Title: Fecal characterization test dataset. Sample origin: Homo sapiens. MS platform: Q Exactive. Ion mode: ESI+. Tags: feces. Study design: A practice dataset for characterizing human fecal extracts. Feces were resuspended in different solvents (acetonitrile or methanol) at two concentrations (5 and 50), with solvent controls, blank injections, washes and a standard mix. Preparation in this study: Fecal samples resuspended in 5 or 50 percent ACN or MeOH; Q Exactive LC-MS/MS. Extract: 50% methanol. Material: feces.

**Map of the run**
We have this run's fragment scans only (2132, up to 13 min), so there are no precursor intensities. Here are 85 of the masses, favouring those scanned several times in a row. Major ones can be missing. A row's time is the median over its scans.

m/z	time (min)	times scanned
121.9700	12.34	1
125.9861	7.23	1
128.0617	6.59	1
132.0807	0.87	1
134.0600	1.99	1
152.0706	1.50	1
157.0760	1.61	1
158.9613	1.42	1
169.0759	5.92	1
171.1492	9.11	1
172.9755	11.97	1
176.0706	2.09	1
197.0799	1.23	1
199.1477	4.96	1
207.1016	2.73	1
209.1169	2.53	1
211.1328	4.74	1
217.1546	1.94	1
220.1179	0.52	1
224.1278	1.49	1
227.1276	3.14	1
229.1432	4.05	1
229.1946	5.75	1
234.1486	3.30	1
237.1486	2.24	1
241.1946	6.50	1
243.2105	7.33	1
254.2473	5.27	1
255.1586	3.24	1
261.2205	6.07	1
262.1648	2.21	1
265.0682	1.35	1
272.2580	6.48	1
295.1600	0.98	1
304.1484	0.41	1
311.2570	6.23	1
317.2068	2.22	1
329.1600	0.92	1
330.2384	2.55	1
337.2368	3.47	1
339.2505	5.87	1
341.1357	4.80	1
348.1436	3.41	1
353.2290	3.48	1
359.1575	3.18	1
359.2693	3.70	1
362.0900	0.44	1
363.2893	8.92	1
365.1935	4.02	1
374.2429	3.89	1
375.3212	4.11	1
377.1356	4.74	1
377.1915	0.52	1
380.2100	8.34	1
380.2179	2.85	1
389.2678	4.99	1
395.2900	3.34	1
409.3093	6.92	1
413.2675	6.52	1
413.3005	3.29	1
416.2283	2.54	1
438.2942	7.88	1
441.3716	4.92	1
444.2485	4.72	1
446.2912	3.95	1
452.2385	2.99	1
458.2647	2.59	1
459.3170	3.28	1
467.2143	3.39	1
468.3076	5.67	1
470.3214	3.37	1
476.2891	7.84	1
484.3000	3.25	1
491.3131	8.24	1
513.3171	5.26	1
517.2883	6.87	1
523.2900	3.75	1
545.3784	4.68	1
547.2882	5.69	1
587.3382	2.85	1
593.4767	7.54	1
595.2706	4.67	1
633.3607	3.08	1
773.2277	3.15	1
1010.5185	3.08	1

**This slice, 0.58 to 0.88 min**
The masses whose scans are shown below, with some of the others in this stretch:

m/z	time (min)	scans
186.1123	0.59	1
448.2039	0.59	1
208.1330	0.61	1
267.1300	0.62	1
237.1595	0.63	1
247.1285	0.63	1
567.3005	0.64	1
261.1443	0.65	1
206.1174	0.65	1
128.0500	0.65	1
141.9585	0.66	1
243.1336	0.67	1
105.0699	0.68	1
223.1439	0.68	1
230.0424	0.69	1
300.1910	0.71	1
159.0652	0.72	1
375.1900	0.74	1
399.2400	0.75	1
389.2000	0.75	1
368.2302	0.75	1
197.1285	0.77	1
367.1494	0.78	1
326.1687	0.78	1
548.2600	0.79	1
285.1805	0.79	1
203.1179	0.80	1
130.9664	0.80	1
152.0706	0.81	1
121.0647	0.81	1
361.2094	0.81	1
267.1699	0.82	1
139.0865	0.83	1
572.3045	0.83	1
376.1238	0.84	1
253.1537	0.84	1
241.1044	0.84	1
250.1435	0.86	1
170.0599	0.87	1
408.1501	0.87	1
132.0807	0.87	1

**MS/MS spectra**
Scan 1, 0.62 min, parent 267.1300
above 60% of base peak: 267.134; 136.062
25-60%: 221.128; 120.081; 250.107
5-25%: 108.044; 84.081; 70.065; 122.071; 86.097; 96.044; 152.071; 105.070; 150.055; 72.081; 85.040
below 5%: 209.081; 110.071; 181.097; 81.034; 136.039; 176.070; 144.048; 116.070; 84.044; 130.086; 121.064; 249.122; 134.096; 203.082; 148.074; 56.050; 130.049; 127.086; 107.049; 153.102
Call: Low-mass fragments fit 136.062 C5H6N5+, 96.044 C5H6NO+, 86.097 C5H12N+, 85.040 C3H5N2O+, 84.081 C5H10N+, 72.081 C4H10N+, 70.065 C4H8N+. Commonly read as 136.062 (protonated adenine), 84.081 (lysine or pipecolate immonium), 70.065 (proline immonium), though other structures fit. No formula scored well. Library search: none.

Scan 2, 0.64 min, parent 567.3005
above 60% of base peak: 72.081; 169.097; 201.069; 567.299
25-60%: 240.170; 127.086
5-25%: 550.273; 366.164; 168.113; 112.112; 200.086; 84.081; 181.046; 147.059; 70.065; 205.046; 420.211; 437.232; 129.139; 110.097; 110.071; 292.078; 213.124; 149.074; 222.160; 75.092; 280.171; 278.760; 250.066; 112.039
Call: Low-mass fragments fit 169.097 C8H13N2O2+, 168.113 C8H14N3O+, 129.139 C7H17N2+, 127.086 C6H11N2O+, 112.112 C7H14N+, 112.039 C5H6NO2+, 110.097 C7H12N+, 110.071 C5H8N3+, 84.081 C5H10N+, 75.092 C3H11N2+, 72.081 C4H10N+, 70.065 C4H8N+. Tentative formulas, best first: C31H43N4O4S+, score 0.14. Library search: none.

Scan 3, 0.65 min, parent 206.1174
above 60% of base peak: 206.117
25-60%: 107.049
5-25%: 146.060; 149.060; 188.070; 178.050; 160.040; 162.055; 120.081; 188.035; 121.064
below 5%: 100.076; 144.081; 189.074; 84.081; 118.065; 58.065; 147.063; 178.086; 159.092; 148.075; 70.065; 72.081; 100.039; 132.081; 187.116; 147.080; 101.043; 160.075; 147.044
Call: [M+H]+ of C12H15NO2; best candidate, uncertain: N-cyclopropyl-3-(4-hydroxyphenyl)propanamide, O=C(CCc1ccc(O)cc1)NC1CC1.
Structure candidates for C12H15NO2 [M+H]+, most likely first:
N-cyclopropyl-3-(4-hydroxyphenyl)propanamide, O=C(CCc1ccc(O)cc1)NC1CC1 53%
not listed 47%
Annotated peaks:
m/z 206.117 precursor
m/z 162.055 C9H8NO2+
m/z 149.060 C9H9O2+
m/z 146.060 C9H8NO+
m/z 144.081 C10H10N+
m/z 121.064 C8H9O+
m/z 120.081 C8H10N+
m/z 107.049 C7H7O+
m/z 100.076 C5H10NO+
m/z 84.081 C5H10N+

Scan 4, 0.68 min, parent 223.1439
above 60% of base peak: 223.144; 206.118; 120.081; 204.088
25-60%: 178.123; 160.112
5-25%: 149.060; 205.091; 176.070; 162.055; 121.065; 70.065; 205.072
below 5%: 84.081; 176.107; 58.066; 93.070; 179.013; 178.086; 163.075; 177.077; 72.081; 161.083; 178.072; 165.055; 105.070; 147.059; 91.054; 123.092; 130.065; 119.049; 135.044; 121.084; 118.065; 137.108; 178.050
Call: Comes out with scan 3, and together they fit one molecule, C12H15NO2, as [M+H]+ there and [M+NH4]+ here. That would make the ion C12H19N2O2+.
Annotated peaks:
m/z 223.144 precursor
m/z 206.118 C12H16NO2+
m/z 178.123 C11H16NO+
m/z 178.086 C10H12NO2+
m/z 176.107 C11H14NO+
m/z 163.075 C10H11O2+
m/z 160.112 C11H14N+
m/z 149.060 C9H9O2+
m/z 121.065 C8H9O+
m/z 120.081 C8H10N+
m/z 93.070 C7H9+
m/z 84.081 C5H10N+
m/z 70.065 C4H8N+
m/z 58.066 C3H8N+

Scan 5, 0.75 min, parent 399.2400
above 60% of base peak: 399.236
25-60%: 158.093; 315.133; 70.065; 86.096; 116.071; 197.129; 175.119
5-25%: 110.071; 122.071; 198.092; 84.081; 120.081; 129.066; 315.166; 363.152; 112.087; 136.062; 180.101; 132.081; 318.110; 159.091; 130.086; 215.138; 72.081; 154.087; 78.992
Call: Low-mass fragments fit 159.091 C10H11N2+, 136.062 C5H6N5+, 132.081 C9H10N+, 130.086 C6H12NO2+, 129.066 C5H9N2O2+, 122.071 C6H8N3+, 120.081 C8H10N+, 116.071 C5H10NO2+, 112.087 C5H10N3+, 110.071 C5H8N3+, 86.096 C5H12N+, 84.081 C5H10N+, 72.081 C4H10N+, 70.065 C4H8N+. Commonly read as 159.091 (tryptophan immonium), 136.062 (protonated adenine), 120.081 (phenylalanine immonium), though other structures fit. No formula scored well. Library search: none.

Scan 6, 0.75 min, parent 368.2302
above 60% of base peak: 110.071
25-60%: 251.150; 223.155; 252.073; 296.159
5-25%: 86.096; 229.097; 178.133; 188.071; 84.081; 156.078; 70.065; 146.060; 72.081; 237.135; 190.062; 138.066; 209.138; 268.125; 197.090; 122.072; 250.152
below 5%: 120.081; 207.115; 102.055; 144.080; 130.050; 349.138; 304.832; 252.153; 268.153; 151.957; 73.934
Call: C17H30N5O4+; most likely C17H29N5O4 as [M+H]+. No structure assigned.
Structure candidates for C17H29N5O4 [M+H]+, most likely first:
CCC(C)C(NC(=O)C(N)Cc1cnc[nH]1)C(=O)NC(C(=O)O)C(C)C 8%
CC(C)CC(NC(=O)C(N)Cc1cnc[nH]1)C(=O)NC(C(=O)O)C(C)C 5%
not listed 87%
Annotated peaks:
m/z 251.150 C12H19N4O2+
m/z 250.152 C8H20N5O4+
m/z 237.135 C11H17N4O2+
m/z 223.155 C11H19N4O+
m/z 190.062 C9H8N3O2+
m/z 188.071 C11H10NO2+
m/z 178.133 C10H16N3+
m/z 156.078 C6H10N3O2+
m/z 146.060 C9H8NO+
m/z 144.080 C10H10N+
m/z 138.066 C6H8N3O+
m/z 130.050 C5H8NO3+
m/z 122.072 C6H8N3+
m/z 120.081 C8H10N+
m/z 110.071 C5H8N3+
m/z 102.055 C4H8NO2+
m/z 86.096 C5H12N+
m/z 84.081 C5H10N+
m/z 72.081 C4H10N+
m/z 70.065 C4H8N+

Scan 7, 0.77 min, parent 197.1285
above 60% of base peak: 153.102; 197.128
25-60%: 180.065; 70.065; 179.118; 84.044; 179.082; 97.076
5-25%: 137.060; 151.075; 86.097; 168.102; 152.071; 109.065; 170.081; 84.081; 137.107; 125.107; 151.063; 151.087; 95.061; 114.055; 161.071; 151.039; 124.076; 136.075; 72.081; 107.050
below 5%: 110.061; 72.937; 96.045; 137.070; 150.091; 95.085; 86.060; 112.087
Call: Ion formula probably C10H17N2O2+.
Annotated peaks:
m/z 197.128 precursor
m/z 179.118 C10H15N2O+
m/z 168.102 C9H14NO2+
m/z 153.102 C8H13N2O+
m/z 152.071 C8H10NO2+
m/z 151.087 C8H11N2O+
m/z 151.075 C9H11O2+
m/z 150.091 C9H12NO+
m/z 137.107 C8H13N2+
m/z 137.060 C8H9O2+
m/z 136.075 C8H10NO+
m/z 125.107 C7H13N2+
m/z 124.076 C7H10NO+
m/z 114.055 C5H8NO2+
m/z 110.061 C6H8NO+
m/z 109.065 C7H9O+
m/z 107.050 C7H7O+
m/z 97.076 C5H9N2+
m/z 96.045 C5H6NO+
m/z 95.085 C7H11+
m/z 95.061 C5H7N2+
m/z 86.097 C5H12N+
m/z 86.060 C4H8NO+
m/z 84.081 C5H10N+
m/z 84.044 C4H6NO+
m/z 72.081 C4H10N+
m/z 70.065 C4H8N+

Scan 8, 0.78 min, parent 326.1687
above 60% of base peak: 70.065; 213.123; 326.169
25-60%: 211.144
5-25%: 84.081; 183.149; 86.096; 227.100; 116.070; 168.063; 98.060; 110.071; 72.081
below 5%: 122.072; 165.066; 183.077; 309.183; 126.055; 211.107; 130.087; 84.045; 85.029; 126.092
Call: Ion formula probably C13H25N3NaO5+.
Annotated peaks:
m/z 326.169 precursor
m/z 227.100 C8H16N2NaO4+
m/z 213.123 C10H17N2O3+
m/z 211.144 C11H19N2O2+
m/z 183.149 C10H19N2O+
m/z 168.063 C6H11NNaO3+
m/z 165.066 C8H9N2O2+
m/z 122.072 C6H8N3+
m/z 116.070 C5H10NO2+
m/z 110.071 C5H8N3+
m/z 98.060 C5H8NO+
m/z 86.096 C5H12N+
m/z 84.081 C5H10N+
m/z 72.081 C4H10N+
m/z 70.065 C4H8N+

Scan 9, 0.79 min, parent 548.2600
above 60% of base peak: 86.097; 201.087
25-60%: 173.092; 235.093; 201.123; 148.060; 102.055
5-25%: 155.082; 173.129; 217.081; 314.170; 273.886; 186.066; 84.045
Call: Low-mass fragments fit 173.129 C8H17N2O2+, 173.092 C7H13N2O3+, 155.082 C7H11N2O2+, 102.055 C4H8NO2+, 86.097 C5H12N+, 84.045 C4H6NO+. Commonly read as 86.097 (leucine or isoleucine immonium), though other structures fit. No formula scored well. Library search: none.

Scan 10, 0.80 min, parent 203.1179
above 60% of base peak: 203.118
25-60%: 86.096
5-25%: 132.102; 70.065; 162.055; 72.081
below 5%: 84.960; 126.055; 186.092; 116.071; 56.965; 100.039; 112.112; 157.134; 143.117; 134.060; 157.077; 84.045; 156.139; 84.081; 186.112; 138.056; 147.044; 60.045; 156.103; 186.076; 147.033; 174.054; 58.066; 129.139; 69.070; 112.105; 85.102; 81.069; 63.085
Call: Ion formula probably C12H15N2O+. A better scan would help confirm this.

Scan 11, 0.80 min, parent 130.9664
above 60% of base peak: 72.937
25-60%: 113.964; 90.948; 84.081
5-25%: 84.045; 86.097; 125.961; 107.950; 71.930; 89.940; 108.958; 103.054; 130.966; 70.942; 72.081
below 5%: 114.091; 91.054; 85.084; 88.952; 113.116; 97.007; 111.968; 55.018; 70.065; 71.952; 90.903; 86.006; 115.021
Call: Probably not a sample metabolite as such: iron adduct ion, FeC2H5NO2+.

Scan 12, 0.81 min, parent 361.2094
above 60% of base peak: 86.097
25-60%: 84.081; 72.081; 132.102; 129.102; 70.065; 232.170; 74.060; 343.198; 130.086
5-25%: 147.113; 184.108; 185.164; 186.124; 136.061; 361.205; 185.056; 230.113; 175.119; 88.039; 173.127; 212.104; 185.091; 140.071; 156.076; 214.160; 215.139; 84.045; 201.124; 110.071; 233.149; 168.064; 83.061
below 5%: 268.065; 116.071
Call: [M+H]+ of C15H28N4O6; a weak lead is Gln-Thr-Leu, CC(C)CC(NC(=O)C(NC(=O)C(N)CCC(N)=O)C(C)O)C(=O)O or something close to it.
Structure candidates for C15H28N4O6 [M+H]+, most likely first:
Gln-Thr-Leu, CC(C)CC(NC(=O)C(NC(=O)C(N)CCC(N)=O)C(C)O)C(=O)O 29%
Gln-Thr-Ile, CCC(C)C(NC(=O)C(NC(=O)C(N)CCC(N)=O)C(C)O)C(=O)O 11%
not listed 60%
Annotated peaks:
m/z 361.205 precursor
m/z 343.198 C15H27N4O5+
m/z 233.149 C10H21N2O4+
m/z 230.113 C9H16N3O4+
m/z 215.139 C10H19N2O3+
m/z 212.104 C9H14N3O3+
m/z 201.124 C9H17N2O3+
m/z 186.124 C8H16N3O2+
m/z 185.164 C10H21N2O+
m/z 185.091 C8H13N2O3+
m/z 185.056 C7H9N2O4+
m/z 184.108 C8H14N3O2+
m/z 175.119 C6H15N4O2+
m/z 173.127 C8H17N2O2+
m/z 156.076 C6H10N3O2+
m/z 147.113 C6H15N2O2+
m/z 140.071 C7H10NO2+
m/z 136.061 C4H10NO4+
m/z 132.102 C6H14NO2+
m/z 130.086 C6H12NO2+
m/z 129.102 C6H13N2O+
m/z 116.071 C5H10NO2+
m/z 110.071 C5H8N3+
m/z 88.039 C3H6NO2+
m/z 86.097 C5H12N+
m/z 84.081 C5H10N+
m/z 84.045 C4H6NO+
m/z 83.061 C4H7N2+
m/z 74.060 C3H8NO+
m/z 72.081 C4H10N+
m/z 70.065 C4H8N+

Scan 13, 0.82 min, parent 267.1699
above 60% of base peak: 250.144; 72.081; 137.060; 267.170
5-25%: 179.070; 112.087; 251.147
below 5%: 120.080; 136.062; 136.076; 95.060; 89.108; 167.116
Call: Likely COc1cc(CCC(=O)NCCCCN)ccc1O (C14H22N2O3, [M+H]+). Likely class: Phenols.
Structure candidates for C14H22N2O3 [M+H]+, most likely first:
COc1cc(CCC(=O)NCCCCN)ccc1O 76%
not listed 24%
Annotated peaks:
m/z 267.170 precursor
m/z 250.144 C14H20NO3+
m/z 179.070 C10H11O3+ (piece *C(=O)CCc1ccc(O)c(OC)c1)
m/z 137.060 C8H9O2+ (piece *Cc1ccc(O)c(OC)c1)
m/z 136.076 C8H10NO+
m/z 120.080 C8H10N+
m/z 72.081 C4H10N+ (piece *CCCCN)

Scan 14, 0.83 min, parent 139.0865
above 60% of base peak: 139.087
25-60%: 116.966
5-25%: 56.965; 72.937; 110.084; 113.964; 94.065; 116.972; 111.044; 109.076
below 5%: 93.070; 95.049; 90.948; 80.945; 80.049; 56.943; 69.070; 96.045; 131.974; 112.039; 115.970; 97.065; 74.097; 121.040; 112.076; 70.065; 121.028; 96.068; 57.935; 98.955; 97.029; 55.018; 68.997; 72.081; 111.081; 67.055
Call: Ion formula probably C7H11N2O+. The call may need more than this one scan.

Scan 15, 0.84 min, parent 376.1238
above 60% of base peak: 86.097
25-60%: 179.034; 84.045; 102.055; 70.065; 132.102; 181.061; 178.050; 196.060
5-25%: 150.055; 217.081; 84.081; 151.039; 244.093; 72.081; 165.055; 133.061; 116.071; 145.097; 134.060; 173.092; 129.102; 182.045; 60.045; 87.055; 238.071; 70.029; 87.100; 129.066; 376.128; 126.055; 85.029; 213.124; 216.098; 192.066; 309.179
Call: C15H22NO10+; most likely C15H21NO10 as [M+H]+. No structure assigned.
Annotated peaks:
m/z 376.128 precursor
m/z 238.071 C11H12NO5+
m/z 196.060 C9H10NO4+
m/z 192.066 C10H10NO3+
m/z 182.045 C8H8NO4+
m/z 179.034 C9H7O4+
m/z 178.050 C9H8NO3+
m/z 165.055 C9H9O3+
m/z 151.039 C8H7O3+
m/z 150.055 C8H8NO2+
m/z 134.060 C8H8NO+
m/z 132.102 C6H14NO2+
m/z 126.055 C6H8NO2+
m/z 116.071 C5H10NO2+
m/z 102.055 C4H8NO2+
m/z 86.097 C5H12N+
m/z 85.029 C4H5O2+
m/z 84.081 C5H10N+
m/z 84.045 C4H6NO+
m/z 72.081 C4H10N+
m/z 70.065 C4H8N+
m/z 70.029 C3H4NO+
m/z 60.045 C2H6NO+

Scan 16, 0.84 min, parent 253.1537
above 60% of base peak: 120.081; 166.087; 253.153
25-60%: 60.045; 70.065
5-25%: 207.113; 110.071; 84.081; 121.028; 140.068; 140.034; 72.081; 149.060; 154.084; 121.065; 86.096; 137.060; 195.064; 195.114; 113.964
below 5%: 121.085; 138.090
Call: Neutral losses: C2H6O to 207.113. Low-mass fragments fit 166.087 C9H12NO2+, 140.034 C6H6NO3+, 137.060 C8H9O2+, 121.065 C8H9O+, 120.081 C8H10N+, 86.096 C5H12N+, 84.081 C5H10N+, 72.081 C4H10N+, 70.065 C4H8N+, 60.045 C2H6NO+. Commonly read as 120.081 (phenylalanine immonium), 70.065 (proline immonium), though other structures fit. Tentative formulas, best first: C13H21N2O3+, score 0.25. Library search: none.

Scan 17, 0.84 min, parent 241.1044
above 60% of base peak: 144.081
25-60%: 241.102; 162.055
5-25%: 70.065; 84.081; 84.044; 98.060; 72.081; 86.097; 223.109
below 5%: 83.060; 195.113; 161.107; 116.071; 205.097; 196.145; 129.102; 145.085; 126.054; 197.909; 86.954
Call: Low-mass fragments fit 144.081 C10H10N+, 98.060 C5H8NO+, 86.097 C5H12N+, 84.081 C5H10N+, 84.044 C4H6NO+, 72.081 C4H10N+, 70.065 C4H8N+. No formula scored well. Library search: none.

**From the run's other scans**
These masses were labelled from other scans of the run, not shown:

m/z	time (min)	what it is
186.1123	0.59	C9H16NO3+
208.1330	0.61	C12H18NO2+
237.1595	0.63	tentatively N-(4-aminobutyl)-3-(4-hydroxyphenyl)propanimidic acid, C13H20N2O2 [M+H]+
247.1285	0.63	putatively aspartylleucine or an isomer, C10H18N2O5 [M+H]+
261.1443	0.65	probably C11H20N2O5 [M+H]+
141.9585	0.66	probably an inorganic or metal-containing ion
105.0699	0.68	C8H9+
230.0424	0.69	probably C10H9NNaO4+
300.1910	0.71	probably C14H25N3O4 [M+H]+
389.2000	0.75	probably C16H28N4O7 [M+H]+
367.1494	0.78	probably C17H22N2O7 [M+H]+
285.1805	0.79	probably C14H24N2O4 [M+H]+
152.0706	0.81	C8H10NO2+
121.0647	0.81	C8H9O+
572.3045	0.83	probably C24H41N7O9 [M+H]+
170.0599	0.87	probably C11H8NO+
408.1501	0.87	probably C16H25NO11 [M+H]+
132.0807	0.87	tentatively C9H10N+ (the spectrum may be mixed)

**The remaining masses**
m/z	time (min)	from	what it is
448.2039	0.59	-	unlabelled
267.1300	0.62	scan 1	unlabelled
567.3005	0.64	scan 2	unlabelled
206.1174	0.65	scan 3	tentatively N-cyclopropyl-3-(4-hydroxyphenyl)propanamide, C12H15NO2 [M+H]+
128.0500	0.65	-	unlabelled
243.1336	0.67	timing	probably [M+H-H2O]+ of the molecule that gives 261.1443 (C11H20N2O5)
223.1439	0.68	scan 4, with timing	probably [M+NH4]+ of the molecule that gives 206.1174 (tentatively N-cyclopropyl-3-(4-hydroxyphenyl)propanamide)
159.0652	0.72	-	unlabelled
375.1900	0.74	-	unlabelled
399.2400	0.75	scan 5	unlabelled
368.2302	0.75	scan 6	probably C17H29N5O4 [M+H]+
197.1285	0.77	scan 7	tentatively C10H17N2O2+
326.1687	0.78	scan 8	tentatively C13H25N3NaO5+
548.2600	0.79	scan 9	unlabelled
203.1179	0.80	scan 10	tentatively C12H15N2O+
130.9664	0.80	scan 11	probably an iron adduct ion
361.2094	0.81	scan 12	tentatively Gln-Thr-Leu or an isomer, C15H28N4O6 [M+H]+
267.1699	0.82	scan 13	likely COc1cc(CCC(=O)NCCCCN)ccc1O, C14H22N2O3 [M+H]+
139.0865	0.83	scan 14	tentatively C7H11N2O+
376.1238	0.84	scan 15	probably C15H21NO10 [M+H]+
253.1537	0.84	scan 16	unlabelled
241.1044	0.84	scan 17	unlabelled
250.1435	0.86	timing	probably [M+H-NH3]+ of the molecule that gives 267.1699 (likely COc1cc(CCC(=O)NCCCCN)ccc1O)

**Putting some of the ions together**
- At 0.65 min, 2 masses probably come from one molecule, C11H20N2O5: 261.1443 [M+H]+ and 243.1336 [M+H-H2O]+.
- At 0.65 min, 2 masses probably come from one molecule, tentatively N-cyclopropyl-3-(4-hydroxyphenyl)propanamide (C12H15NO2): 206.1174 [M+H]+ and 223.1439 [M+NH4]+.
- At 0.82 min, 2 masses probably come from one molecule, likely COc1cc(CCC(=O)NCCCCN)ccc1O (C14H22N2O3): 267.1699 [M+H]+ and 250.1435 [M+H-NH3]+.